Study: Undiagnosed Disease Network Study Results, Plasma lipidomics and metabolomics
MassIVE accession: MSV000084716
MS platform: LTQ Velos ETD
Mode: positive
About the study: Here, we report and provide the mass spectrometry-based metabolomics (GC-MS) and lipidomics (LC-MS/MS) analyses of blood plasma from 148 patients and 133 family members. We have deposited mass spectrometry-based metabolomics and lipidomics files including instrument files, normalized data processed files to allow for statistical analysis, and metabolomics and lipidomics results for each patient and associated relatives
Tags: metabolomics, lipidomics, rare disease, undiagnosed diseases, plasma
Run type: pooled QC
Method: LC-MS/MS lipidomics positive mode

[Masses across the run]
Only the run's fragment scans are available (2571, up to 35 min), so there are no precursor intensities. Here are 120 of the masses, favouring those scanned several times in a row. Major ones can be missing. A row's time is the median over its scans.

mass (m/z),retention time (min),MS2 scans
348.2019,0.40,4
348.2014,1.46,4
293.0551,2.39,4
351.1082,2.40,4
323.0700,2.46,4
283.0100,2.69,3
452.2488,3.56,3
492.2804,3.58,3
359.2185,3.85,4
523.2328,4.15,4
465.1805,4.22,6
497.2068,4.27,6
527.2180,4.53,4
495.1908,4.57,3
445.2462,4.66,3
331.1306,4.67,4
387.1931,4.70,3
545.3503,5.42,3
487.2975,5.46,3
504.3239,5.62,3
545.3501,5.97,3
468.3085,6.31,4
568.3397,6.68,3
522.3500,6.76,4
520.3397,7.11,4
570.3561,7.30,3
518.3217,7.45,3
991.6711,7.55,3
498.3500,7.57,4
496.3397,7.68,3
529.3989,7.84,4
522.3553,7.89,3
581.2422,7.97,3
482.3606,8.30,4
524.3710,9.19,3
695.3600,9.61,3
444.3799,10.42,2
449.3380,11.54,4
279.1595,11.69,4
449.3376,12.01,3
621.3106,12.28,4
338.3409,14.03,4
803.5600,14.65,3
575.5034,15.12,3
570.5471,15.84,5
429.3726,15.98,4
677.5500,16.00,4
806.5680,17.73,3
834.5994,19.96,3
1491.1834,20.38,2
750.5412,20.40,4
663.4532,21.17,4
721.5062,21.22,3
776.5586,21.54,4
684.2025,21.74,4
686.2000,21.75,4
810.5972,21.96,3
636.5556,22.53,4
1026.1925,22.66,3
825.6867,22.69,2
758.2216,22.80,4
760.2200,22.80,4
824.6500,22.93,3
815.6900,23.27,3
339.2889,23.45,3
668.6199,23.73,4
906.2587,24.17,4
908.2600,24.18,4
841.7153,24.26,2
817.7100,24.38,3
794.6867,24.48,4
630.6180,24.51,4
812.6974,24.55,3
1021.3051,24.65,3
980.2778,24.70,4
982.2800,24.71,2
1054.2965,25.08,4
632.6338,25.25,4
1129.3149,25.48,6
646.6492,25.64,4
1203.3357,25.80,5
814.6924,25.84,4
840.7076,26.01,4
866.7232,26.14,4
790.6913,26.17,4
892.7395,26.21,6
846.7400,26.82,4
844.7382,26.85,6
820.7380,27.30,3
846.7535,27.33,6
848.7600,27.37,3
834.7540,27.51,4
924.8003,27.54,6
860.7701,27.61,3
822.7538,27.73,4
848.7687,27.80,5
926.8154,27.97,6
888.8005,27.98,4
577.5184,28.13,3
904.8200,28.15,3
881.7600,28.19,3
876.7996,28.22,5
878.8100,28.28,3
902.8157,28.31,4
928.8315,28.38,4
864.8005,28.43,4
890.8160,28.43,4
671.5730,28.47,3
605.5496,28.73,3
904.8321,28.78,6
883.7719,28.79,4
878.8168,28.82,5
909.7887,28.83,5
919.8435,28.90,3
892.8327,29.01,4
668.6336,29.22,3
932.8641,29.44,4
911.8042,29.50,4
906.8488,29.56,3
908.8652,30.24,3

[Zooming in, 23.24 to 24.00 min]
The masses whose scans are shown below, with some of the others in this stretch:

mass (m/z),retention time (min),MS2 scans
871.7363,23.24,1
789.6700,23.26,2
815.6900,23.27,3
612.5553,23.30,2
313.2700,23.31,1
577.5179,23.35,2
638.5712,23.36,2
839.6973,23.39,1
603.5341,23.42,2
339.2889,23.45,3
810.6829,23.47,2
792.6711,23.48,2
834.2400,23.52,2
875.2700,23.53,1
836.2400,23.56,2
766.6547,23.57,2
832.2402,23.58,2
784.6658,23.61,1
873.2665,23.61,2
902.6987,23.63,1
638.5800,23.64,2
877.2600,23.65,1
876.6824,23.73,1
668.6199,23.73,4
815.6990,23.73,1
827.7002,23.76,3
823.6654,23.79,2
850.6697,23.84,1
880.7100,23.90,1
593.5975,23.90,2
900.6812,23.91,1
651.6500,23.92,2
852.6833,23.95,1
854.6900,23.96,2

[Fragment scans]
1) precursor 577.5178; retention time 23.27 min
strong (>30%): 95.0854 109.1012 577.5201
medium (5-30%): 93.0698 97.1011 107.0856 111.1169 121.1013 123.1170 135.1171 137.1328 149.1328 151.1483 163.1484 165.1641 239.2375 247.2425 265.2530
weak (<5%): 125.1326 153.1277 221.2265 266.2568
Ion formula C37H69O4+; adduct and structure open. Confidence 1.00. Class: Glycerolipids.
Peak formulas, by exact mass: 93.0698: C7H9+; 95.0854: C7H11+; 97.1011: C7H13+; 107.0856: C8H11+; 109.1012: C8H13+; 111.1169: C8H15+; 121.1013: C9H13+; 123.1170: C9H15+; 125.1326: C9H17+; 135.1171: C10H15+; 137.1328: C10H17+; 149.1328: C11H17+; 151.1483: C11H19+; 153.1277: C10H17O+; 163.1484: C12H19+; 165.1641: C12H21+; 221.2265: C16H29+; 239.2375: C16H31O+; 247.2425: C18H31+; 265.2530: C18H33O+; 577.5201: precursor

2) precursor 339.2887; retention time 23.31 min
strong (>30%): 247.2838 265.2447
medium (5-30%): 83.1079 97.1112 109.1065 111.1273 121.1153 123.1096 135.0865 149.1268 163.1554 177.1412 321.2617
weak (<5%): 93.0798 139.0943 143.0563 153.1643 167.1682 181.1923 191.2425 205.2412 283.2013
Tentative composition C21H39O3+. This scan alone may not settle the call.

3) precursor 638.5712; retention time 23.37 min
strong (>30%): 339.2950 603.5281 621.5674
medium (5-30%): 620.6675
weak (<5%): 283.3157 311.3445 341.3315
Ion formula C39H76NO5+; adduct and structure open. This scan alone may not settle the call.

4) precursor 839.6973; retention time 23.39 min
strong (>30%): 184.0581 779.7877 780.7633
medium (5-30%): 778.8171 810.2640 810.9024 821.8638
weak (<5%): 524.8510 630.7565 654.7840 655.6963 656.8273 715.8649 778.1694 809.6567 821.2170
Tentative composition C49H96N2O6P+. This scan alone may not settle the call. Some main peaks are unassigned, so the spectrum may be mixed.

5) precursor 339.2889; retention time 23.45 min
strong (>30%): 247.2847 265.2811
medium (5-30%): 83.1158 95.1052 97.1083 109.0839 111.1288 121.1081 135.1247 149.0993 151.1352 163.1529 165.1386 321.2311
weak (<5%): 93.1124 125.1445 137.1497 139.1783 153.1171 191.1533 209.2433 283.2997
Tentative composition C21H39O3+. This scan alone may not settle the call.

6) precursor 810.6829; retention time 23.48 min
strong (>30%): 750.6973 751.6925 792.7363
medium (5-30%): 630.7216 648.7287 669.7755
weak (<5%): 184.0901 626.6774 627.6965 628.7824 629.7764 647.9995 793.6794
Ion formula C48H92NO8+; adduct and structure open. This scan alone may not settle the call. Some main peaks are unassigned, so the spectrum may be mixed.

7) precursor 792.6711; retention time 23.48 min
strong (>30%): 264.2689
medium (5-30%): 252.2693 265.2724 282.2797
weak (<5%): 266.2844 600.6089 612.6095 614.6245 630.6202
Likely the lipid HexCer 42:2;O2 (C48H91NO8, [M+H-H2O]+). Confidence 0.82.
Peak formulas, by exact mass: 252.2693: C17H34N+; 264.2689: C18H34N+; 282.2797: C18H36NO+; 614.6245: C42H80NO+

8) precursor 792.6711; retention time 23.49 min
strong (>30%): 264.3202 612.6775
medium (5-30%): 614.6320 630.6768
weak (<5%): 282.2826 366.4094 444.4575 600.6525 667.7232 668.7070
Ion formula C48H90NO7+; adduct and structure open. This scan alone may not settle the call.

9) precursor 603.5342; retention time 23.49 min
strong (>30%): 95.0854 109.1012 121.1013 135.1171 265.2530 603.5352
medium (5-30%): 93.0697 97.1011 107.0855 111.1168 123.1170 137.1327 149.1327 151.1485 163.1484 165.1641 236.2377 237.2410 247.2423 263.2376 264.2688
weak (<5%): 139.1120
Ion C39H71O4+, likely [M+H-H2O]+ of C39H72O5; structure open. Confidence 0.87. Class: Glycerolipids.
Peak formulas, by exact mass: 93.0697: C7H9+; 95.0854: C7H11+; 97.1011: C7H13+; 107.0855: C8H11+; 109.1012: C8H13+; 111.1168: C8H15+; 121.1013: C9H13+; 123.1170: C9H15+; 135.1171: C10H15+; 137.1327: C10H17+; 139.1120: C9H15O+; 149.1327: C11H17+; 151.1485: C11H19+; 163.1484: C12H19+; 165.1641: C12H21+; 247.2423: C18H31+; 263.2376: C18H31O+; 265.2530: C18H33O+; 603.5352: precursor

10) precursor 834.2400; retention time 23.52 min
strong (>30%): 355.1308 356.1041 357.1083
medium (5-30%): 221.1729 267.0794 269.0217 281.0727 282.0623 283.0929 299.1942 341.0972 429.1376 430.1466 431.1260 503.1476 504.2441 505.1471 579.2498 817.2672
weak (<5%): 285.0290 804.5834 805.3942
Reads as siloxane background ion. This scan alone may not settle the call. Confidence 0.93.

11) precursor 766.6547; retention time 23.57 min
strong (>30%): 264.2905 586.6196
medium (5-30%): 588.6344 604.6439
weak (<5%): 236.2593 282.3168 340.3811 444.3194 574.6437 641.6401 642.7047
Ion formula C46H88NO7+; adduct and structure open. This scan alone may not settle the call. Some main peaks are unassigned, so the spectrum may be mixed.

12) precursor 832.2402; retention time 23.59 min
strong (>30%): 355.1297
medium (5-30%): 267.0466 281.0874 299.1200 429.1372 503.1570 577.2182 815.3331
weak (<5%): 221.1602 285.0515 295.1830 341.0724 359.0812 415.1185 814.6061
Reads as siloxane background ion. This scan alone may not settle the call. Confidence 0.93.

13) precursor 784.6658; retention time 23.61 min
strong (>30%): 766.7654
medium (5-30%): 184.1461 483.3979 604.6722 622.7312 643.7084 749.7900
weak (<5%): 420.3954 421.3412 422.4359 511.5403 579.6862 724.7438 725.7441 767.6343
Ion formula C46H90NO8+; adduct and structure open. This scan alone may not settle the call. Some main peaks are unassigned, so the spectrum may be mixed.

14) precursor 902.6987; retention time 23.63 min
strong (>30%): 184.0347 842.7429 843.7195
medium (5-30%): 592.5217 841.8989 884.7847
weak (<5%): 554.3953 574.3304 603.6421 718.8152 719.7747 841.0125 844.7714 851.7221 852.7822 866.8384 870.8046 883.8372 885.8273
Tentative composition C54H97NO7P+. This scan alone may not settle the call. Some main peaks are unassigned, so the spectrum may be mixed.

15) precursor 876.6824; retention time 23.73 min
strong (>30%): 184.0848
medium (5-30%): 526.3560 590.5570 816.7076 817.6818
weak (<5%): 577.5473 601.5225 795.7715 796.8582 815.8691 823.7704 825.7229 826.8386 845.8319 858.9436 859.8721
Tentative composition C52H95NO7P+. This scan alone may not settle the call.

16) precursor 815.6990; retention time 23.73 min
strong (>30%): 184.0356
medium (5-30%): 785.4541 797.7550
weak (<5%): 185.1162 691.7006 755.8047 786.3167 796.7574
Tentative composition C47H96N2O6P+.

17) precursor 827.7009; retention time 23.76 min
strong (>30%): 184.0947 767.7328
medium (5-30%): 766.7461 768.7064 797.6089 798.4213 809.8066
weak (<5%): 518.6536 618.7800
Tentative composition C48H96N2O6P+.

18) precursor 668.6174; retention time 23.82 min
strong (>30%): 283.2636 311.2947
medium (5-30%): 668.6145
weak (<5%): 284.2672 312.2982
Tentative composition C41H82NO5+.
Peak formulas, by exact mass: 283.2636: C18H35O2+; 311.2947: C20H39O2+; 668.6145: precursor

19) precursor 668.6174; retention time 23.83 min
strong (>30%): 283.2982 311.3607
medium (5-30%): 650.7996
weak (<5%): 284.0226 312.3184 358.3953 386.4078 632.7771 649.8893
Tentative composition C41H82NO5+. This scan alone may not settle the call.

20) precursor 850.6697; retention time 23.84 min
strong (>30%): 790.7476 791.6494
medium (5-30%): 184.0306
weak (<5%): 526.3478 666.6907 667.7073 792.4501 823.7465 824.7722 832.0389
Tentative composition C50H93NO7P+. This scan alone may not settle the call.

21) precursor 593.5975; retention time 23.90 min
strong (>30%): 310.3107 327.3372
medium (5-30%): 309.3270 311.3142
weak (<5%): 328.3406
Likely CCCCCCCCCCCCCCCCCC(=O)NCCNC(=O)CCCCCCCCCCCCCCCCC or a close isomer (C38H76N2O2, [M+H]+). Confidence 0.75. Class: Fatty Acyls.
Peak formulas, by exact mass: 309.3270: C20H41N2+; 310.3107: C20H40NO+; 327.3372: C20H43N2O+

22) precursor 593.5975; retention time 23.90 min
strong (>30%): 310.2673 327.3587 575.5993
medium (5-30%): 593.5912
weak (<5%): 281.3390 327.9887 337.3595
Tentative composition C38H77N2O2+. This scan alone may not settle the call. Some main peaks are unassigned, so the spectrum may be mixed.

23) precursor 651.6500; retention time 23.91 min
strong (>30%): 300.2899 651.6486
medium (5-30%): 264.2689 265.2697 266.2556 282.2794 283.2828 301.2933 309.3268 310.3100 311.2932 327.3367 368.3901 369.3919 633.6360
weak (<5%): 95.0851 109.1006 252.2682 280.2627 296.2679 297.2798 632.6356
Reads as inorganic or metal-containing ion. This scan alone may not settle the call. Confidence 0.78.

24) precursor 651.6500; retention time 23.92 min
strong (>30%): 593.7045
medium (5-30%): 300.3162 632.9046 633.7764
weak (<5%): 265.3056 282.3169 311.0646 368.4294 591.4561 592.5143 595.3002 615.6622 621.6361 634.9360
Reads as inorganic or metal-containing ion. Confidence 0.65.

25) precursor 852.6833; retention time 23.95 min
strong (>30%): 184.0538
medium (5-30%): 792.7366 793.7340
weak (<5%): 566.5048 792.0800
Tentative composition C50H95NO7P+. This scan alone may not settle the call.

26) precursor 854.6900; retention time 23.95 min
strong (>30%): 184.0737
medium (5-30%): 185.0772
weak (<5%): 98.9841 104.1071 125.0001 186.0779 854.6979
Tentatively the lipid PC O-42:4 (C50H94NO7P, [M+H]+). What was isolated is the M+2 isotope of that ion. Confidence 0.70.

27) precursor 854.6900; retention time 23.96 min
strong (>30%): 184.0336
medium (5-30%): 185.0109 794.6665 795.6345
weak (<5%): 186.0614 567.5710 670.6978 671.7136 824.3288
Tentative composition C50H95NO7P+. What was isolated is the M+2 isotope of that ion.

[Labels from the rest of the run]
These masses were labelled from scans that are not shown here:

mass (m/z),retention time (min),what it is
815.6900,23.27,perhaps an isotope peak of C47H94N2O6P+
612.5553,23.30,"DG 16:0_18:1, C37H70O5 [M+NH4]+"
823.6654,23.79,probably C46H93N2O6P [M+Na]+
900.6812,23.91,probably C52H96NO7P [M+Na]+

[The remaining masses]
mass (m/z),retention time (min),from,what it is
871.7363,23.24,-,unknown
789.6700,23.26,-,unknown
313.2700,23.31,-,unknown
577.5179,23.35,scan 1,C37H69O4+
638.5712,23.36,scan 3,probably C39H76NO5+
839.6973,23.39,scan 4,tentatively C49H96N2O6P+ (the spectrum may be mixed)
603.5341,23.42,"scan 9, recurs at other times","probably C39H72O5 [M+H-H2O]+ (perhaps background, or a peak's tail)"
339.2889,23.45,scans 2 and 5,tentatively C21H39O3+
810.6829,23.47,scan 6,probably C48H92NO8+ (the spectrum may be mixed)
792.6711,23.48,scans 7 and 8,"likely HexCer 42:2;O2, C48H91NO8 [M+H-H2O]+"
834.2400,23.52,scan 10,probably a siloxane background ion
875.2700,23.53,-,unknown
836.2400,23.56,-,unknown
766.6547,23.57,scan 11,probably C46H88NO7+ (the spectrum may be mixed)
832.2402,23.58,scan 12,probably a siloxane background ion
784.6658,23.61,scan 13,probably C46H90NO8+ (the spectrum may be mixed)
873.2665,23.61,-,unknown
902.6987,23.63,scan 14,tentatively C54H97NO7P+ (the spectrum may be mixed)
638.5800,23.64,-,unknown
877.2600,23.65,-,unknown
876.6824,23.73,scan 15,tentatively C52H95NO7P+
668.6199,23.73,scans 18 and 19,tentatively C41H82NO5+
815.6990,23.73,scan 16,tentatively C47H96N2O6P+
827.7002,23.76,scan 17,tentatively C48H96N2O6P+
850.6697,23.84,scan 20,tentatively C50H93NO7P+
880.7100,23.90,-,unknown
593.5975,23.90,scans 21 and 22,"likely CCCCCCCCCCCCCCCCCC(=O)NCCNC(=O)CCCCCCCCCCCCCCCCC or an isomer, C38H76N2O2 [M+H]+, usually a lab contaminant"
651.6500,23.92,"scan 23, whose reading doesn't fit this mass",unknown
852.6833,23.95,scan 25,tentatively C50H95NO7P+
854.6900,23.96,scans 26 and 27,perhaps an isotope peak of C50H95NO7P+